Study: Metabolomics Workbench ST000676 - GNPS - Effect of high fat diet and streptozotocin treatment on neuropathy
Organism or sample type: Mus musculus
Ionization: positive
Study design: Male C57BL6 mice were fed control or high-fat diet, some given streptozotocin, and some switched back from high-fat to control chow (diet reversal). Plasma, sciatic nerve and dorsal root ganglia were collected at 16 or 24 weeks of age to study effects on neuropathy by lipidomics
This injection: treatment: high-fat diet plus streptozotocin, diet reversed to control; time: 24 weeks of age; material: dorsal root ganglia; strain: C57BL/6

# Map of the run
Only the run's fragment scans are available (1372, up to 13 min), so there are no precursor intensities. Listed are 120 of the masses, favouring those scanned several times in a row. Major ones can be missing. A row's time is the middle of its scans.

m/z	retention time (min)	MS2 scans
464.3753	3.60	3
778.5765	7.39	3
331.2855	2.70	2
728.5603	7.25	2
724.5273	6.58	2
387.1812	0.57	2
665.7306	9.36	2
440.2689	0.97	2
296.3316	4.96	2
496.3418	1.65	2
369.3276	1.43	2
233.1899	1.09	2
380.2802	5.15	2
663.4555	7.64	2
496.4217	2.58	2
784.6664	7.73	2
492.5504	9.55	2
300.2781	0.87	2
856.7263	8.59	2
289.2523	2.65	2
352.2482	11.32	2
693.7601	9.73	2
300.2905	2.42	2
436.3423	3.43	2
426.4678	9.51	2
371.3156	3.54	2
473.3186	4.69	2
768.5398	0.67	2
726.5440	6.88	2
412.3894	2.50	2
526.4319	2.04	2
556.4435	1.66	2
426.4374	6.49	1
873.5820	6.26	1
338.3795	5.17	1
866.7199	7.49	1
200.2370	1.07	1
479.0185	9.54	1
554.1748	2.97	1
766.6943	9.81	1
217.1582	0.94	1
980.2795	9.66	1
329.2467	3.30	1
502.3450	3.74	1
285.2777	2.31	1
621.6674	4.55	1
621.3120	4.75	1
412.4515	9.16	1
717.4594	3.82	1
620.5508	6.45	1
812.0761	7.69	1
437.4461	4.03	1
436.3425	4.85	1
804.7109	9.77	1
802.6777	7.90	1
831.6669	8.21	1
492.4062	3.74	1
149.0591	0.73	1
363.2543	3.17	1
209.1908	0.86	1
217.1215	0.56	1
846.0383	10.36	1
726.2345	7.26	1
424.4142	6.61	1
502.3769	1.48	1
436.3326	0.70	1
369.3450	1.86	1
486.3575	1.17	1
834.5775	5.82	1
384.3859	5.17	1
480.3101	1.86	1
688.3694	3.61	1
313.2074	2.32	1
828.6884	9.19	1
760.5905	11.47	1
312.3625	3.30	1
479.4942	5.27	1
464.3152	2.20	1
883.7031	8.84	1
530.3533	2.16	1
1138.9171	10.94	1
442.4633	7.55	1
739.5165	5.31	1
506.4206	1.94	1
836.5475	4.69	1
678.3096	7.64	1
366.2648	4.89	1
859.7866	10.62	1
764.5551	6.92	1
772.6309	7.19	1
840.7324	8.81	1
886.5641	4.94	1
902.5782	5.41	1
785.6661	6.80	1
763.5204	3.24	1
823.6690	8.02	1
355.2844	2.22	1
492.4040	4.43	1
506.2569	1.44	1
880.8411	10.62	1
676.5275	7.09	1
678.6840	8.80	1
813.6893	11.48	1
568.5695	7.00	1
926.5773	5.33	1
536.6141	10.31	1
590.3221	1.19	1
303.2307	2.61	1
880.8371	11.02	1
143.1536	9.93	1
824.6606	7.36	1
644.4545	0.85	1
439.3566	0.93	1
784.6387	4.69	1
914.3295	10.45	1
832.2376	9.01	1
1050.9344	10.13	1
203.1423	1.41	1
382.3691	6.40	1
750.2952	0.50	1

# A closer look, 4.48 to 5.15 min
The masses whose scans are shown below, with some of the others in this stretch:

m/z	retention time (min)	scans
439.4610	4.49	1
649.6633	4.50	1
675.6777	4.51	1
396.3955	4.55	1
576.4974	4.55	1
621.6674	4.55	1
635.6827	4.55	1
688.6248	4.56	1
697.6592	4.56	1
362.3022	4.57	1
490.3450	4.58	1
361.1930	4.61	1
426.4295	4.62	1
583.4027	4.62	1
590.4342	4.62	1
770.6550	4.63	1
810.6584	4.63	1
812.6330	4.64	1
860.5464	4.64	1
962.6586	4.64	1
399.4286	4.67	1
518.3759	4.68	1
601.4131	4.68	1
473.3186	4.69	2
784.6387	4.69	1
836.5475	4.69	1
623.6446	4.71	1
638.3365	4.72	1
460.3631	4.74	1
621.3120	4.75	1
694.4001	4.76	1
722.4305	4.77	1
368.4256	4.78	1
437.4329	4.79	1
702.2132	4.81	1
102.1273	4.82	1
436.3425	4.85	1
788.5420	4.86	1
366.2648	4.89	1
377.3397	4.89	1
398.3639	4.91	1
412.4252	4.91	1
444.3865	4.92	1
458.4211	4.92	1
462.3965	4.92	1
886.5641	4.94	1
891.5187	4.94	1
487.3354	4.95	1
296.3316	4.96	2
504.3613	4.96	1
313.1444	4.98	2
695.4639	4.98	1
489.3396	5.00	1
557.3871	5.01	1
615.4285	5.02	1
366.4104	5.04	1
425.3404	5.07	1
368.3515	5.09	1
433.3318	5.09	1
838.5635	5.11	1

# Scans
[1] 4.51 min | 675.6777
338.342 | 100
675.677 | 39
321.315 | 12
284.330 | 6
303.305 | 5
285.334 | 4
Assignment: Composition C44H87N2O2+; not identified further. (p = 0.98). Class: Fatty Acyls.
Annotated peaks:
  284.330 = C19H42N+
  303.305 = C22H39+
  321.315 = C22H41O+
  338.342 = C22H44NO+
  675.677 = precursor

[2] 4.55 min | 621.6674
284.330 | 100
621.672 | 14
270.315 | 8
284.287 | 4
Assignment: Best ion formula, uncertain: C41H85N2O+. (p = 0.58).
Annotated peaks:
  270.315 = C18H40N+
  284.330 = C19H42N+

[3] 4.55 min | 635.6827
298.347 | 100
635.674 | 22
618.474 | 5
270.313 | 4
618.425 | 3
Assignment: Candidate ion formulas, none certain: C42H87N2O+, score 0.27.

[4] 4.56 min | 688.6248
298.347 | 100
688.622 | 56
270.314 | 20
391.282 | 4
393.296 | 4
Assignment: Candidate ion formulas, none certain: C44H82NO4+, score 0.66. Under C44H82NO4+: assigned ions: 391.282 C24H39O4+, 298.347 C20H44N+, 270.314 C18H40N+.

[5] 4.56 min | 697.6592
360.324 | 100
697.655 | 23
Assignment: Best ion formula, uncertain: C44H86N2NaO2+. This ion alone may not settle the call. (p = 0.74)

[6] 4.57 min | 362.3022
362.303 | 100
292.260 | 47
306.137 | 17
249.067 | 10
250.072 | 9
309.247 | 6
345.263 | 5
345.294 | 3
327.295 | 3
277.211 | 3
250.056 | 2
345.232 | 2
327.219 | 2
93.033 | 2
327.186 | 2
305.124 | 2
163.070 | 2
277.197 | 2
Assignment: Best ion formula, uncertain: C21H41NNaO2+. This ion alone may not settle the call. (p = 0.65).
Annotated peaks:
  292.260 = C17H35NNaO+ (loss of C4H6O)
  362.303 = precursor

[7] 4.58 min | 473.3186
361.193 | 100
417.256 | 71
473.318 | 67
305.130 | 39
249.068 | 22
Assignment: Best ion formula, uncertain: C29H46O3P+. (p = 0.72). Class: Benzene and substituted derivatives.
Annotated peaks:
  249.068 = C13H14O3P+
  305.130 = C17H22O3P+
  361.193 = C21H30O3P+
  417.256 = C25H38O3P+ (loss of C4H8)
  473.318 = precursor

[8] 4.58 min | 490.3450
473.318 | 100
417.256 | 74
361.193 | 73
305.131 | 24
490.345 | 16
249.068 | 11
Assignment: Best ion formula, uncertain: C29H49NO3P+. (p = 0.78).
Annotated peaks:
  249.068 = C13H14O3P+
  305.131 = C17H22O3P+
  361.193 = C21H30O3P+
  417.256 = C25H38O3P+ (loss of C4H11N)
  473.318 = C29H46O3P+ (loss of NH3)
  490.345 = precursor

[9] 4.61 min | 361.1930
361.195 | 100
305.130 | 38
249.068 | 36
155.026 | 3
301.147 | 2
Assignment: Likely formula C21H29O3P ([M+H]+, ion C21H30O3P+). (p = 0.96). Class: Benzene and substituted derivatives.
Annotated peaks:
  249.068 = C13H14O3P+
  305.130 = C17H22O3P+ (loss of C4H8)
  361.195 = precursor

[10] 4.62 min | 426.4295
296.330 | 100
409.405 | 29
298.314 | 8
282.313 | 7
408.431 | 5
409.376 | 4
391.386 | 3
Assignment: Candidate ion formulas, none certain: C27H56NO2+, score 0.70. Under C27H56NO2+: assigned ions: 409.405 C27H53O2+, 296.330 C20H42N+, 282.313 C19H40N+.

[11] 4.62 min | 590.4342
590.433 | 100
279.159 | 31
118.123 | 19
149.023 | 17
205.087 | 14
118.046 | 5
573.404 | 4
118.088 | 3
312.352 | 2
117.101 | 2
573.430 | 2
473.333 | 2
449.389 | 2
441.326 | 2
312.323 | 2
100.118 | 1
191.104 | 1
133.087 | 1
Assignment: Mass differences fit NH3 to 573.404. Low-mass fragments fit 118.123 C6H16NO+, 117.101 C5H13N2O+.

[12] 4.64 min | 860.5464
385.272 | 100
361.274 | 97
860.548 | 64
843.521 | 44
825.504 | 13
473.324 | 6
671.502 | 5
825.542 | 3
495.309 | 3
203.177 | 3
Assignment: Best ion formula, uncertain: C48H79NO10P+.
Annotated peaks:
  361.274 = C23H37O3+
  825.504 = C48H74O9P+ (loss of H2O + NH3)
  860.548 = precursor

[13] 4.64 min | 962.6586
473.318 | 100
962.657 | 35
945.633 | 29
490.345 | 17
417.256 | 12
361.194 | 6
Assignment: Best ion formula, uncertain: C58H94NO6P2+. (p = 0.70). Class: Benzene and substituted derivatives. This ion alone may not settle the call.
Annotated peaks:
  945.633 = C58H91O6P2+ (loss of NH3)
  962.657 = precursor

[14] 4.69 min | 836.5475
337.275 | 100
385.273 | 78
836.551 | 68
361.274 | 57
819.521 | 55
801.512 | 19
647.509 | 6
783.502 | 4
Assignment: Mass differences fit NH3 to 819.521. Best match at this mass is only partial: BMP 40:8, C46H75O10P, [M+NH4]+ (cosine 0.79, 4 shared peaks). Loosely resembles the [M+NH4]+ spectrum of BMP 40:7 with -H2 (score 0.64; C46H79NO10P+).

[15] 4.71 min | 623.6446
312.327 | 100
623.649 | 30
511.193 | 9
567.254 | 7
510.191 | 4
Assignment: Best ion formula, uncertain: C40H83N2O2+. (p = 0.70).
Annotated peaks:
  312.327 = C20H42NO+
  623.649 = precursor

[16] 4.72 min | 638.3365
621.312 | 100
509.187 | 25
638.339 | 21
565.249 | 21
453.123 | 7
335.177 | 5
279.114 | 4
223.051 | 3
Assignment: Best ion formula, uncertain: C33H54NO7P2+. (p = 0.59).
Structure candidates for C33H50O7P2 [M+NH4]+, most likely first:
  CC(C)(C)c1ccc(OP2OCC3(CO2)COP(=O)(Oc2ccc(C(C)(C)C)cc2C(C)(C)C)OC3)c(C(C)(C)C)c1 39%
  something else 61%
Annotated peaks:
  453.123 = C21H27O7P2+
  509.187 = C25H35O7P2+
  565.249 = C29H43O7P2+ (loss of C4H11N)
  621.312 = C33H51O7P2+ (loss of NH3)
  638.339 = precursor

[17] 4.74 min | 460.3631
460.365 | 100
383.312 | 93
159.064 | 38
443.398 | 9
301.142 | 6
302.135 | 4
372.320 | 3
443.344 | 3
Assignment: Best ion formula, uncertain: C25H50NO6+. A better scan would help confirm this.

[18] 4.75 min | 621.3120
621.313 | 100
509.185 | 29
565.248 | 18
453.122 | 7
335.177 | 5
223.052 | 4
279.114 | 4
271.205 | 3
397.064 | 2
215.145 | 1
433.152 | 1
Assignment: Likely formula C33H50O7P2 ([M+H]+, ion C33H51O7P2+). (p = 0.93). Class: Benzene and substituted derivatives.
Annotated peaks:
  223.052 = C11H12O3P+
  271.205 = C19H27O+
  433.152 = C19H31O7P2+
  453.122 = C21H27O7P2+
  509.185 = C25H35O7P2+
  565.248 = C29H43O7P2+ (loss of C4H8)
  621.313 = precursor

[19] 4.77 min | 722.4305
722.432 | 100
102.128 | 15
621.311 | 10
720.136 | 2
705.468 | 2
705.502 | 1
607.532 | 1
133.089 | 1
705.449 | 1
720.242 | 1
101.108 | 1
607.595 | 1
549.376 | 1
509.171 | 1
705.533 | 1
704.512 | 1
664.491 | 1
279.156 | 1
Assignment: Low-mass fragments fit 102.128 C6H16N+, 101.108 C5H13N2+.

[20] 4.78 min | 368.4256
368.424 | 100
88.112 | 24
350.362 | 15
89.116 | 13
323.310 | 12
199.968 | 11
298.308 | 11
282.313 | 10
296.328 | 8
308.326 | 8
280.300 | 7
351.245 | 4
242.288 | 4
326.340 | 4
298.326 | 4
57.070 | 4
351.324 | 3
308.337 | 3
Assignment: Best ion formula, uncertain: C25H54N+.

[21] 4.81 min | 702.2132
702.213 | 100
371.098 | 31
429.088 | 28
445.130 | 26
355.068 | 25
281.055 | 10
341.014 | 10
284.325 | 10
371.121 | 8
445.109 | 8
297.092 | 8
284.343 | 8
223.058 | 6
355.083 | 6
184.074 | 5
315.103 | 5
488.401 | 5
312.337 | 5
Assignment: Reads as siloxane background ion. A better scan would help confirm this. (p = 0.93)

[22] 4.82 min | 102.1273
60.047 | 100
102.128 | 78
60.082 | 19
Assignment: Best ion formula, uncertain: C6H16N+.

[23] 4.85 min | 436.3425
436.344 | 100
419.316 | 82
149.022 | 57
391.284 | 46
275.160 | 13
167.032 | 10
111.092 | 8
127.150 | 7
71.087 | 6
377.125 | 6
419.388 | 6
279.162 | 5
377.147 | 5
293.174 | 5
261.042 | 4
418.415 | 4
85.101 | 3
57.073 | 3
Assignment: Likely formula C26H42O4 ([M+NH4]+, ion C26H46NO4+). (p = 0.88). Class: Benzene and substituted derivatives. A better scan would help confirm this.
Annotated peaks:
  85.101 = C6H13+
  149.022 = C8H5O3+
  293.174 = C17H25O4+
  391.284 = C24H39O4+ (loss of C2H7N)
  419.316 = C26H43O4+ (loss of NH3)
  436.344 = precursor

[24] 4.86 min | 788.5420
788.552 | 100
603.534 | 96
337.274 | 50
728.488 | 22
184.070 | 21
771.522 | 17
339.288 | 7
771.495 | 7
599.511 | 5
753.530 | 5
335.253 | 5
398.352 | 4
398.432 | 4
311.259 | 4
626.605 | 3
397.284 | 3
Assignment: PS 36:2, C42H78NO10P, [M+H]+; phosphatidylserine by its class-specific fragments. Sum composition; the individual chains are not resolved.
Annotated peaks:
  337.274 = C21H37O3+
  339.288 = C21H39O3+
  603.534 = C39H71O4+
  728.488 = C39H71NO9P+ (loss of C3H8O)

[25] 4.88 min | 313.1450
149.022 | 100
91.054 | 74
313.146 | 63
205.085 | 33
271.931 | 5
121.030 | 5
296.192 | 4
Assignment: [M+H]+ of C19H20O4; probably Benzyl butyl phthalate, CCCCOC(=O)c1ccccc1C(=O)OCc1ccccc1 or a near isomer. (p = 0.72). Class: Benzene and substituted derivatives.
Annotated peaks:
  91.054 = C7H7+
  149.022 = C8H5O3+
  205.085 = C12H13O3+
  313.146 = precursor

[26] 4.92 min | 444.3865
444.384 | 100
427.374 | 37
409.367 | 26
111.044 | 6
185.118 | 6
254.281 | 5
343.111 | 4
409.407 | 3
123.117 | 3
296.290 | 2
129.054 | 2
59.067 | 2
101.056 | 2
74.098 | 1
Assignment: Low-mass fragments fit 123.117 C9H15+, 111.044 C6H7O2+.

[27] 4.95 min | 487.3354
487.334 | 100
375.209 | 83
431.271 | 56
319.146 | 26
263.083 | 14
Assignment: Likely formula C30H47O3P ([M+H]+, ion C30H48O3P+). (p = 0.98). Class: Benzene and substituted derivatives.
Structure candidates for C30H47O3P [M+H]+, most likely first:
  CCP(=O)(Oc1ccc(C(C)(C)C)cc1C(C)(C)C)Oc1ccc(C(C)(C)C)cc1C(C)(C)C (in silico) 8%
  bis(2,4-ditert-butyl-6-methylphenyl) hydrogen phosphite, Cc1cc(C(C)(C)C)cc(C(C)(C)C)c1OP(O)Oc1c(C)cc(C(C)(C)C)cc1C(C)(C)C 6%
  bis(2,4-ditert-butylphenyl) ethyl phosphite, CCOP(Oc1ccc(C(C)(C)C)cc1C(C)(C)C)Oc1ccc(C(C)(C)C)cc1C(C)(C)C 4%
  bis(2,6-ditert-butyl-4-methylphenyl) hydrogen phosphite, Cc1cc(C(C)(C)C)c(OP(O)Oc2c(C(C)(C)C)cc(C)cc2C(C)(C)C)c(C(C)(C)C)c1 4%
  something else 78%
Annotated peaks:
  263.083 = C14H16O3P+
  319.146 = C18H24O3P+
  375.209 = C22H32O3P+
  431.271 = C26H40O3P+ (loss of C4H8)
  487.334 = precursor

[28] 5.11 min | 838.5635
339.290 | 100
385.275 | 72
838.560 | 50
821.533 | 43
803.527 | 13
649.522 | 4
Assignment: Best ion formula, uncertain: C46H81NO10P+.
Annotated peaks:
  339.290 = C21H39O3+
  385.275 = C25H37O3+
  821.533 = C46H78O10P+ (loss of NH3)
  838.560 = precursor

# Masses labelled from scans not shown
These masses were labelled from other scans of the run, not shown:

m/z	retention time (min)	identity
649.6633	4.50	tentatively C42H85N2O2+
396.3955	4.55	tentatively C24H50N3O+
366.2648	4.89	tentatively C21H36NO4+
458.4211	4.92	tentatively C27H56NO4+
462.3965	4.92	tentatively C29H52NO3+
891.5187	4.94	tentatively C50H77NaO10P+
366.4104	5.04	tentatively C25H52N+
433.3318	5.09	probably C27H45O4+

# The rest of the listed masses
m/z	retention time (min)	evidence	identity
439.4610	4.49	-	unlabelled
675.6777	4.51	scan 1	C44H87N2O2+
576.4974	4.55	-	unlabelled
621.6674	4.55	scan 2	tentatively C41H85N2O+
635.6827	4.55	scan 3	unlabelled
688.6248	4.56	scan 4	unlabelled
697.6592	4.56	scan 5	tentatively C44H86N2NaO2+
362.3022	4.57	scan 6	tentatively C21H41NNaO2+
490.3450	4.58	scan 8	tentatively C29H49NO3P+
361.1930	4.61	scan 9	probably C21H29O3P [M+H]+
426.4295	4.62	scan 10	unlabelled
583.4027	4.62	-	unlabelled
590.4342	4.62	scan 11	unlabelled
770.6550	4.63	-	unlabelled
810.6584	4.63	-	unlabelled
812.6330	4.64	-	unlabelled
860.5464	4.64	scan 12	tentatively C48H79NO10P+
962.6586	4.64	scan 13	tentatively C58H94NO6P2+
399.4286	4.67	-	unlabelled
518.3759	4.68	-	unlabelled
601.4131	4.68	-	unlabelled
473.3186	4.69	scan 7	tentatively C29H46O3P+
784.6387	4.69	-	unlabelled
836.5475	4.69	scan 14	unlabelled
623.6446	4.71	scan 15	tentatively C40H83N2O2+
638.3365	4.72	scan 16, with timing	probably [M+NH4]+ of the molecule that gives 621.3120 (C33H50O7P2)
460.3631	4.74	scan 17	tentatively C25H50NO6+
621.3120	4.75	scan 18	probably C33H50O7P2 [M+H]+
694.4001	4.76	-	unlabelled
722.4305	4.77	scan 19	unlabelled
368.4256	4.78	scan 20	tentatively C25H54N+
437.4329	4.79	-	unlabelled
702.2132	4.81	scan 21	probably a siloxane background ion
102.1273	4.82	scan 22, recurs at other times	tentatively C6H16N+ (perhaps background, or a peak's tail)
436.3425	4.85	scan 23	probably C26H42O4 [M+NH4]+
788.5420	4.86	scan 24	PS 36:2, C42H78NO10P [M+H]+
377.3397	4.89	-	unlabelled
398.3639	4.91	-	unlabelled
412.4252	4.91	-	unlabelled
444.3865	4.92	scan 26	unlabelled
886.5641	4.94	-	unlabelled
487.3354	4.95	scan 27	probably C30H47O3P [M+H]+
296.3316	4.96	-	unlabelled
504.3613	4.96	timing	probably [M+NH4]+ of the molecule that gives 487.3354 (C30H47O3P)
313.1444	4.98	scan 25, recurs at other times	likely Benzyl butyl phthalate or an isomer, C19H20O4 [M+H]+, usually a lab contaminant (perhaps background, or a peak's tail)
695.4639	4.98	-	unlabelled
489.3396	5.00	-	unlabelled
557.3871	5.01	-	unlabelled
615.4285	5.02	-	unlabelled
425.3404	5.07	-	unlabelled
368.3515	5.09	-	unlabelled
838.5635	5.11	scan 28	tentatively C46H81NO10P+

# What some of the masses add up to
- At 4.75 min, 2 masses probably come from one molecule, C33H50O7P2: 621.3120 [M+H]+ and 638.3365 [M+NH4]+.
- At 4.95 min, 2 masses probably come from one molecule, C30H47O3P: 487.3354 [M+H]+ and 504.3613 [M+NH4]+.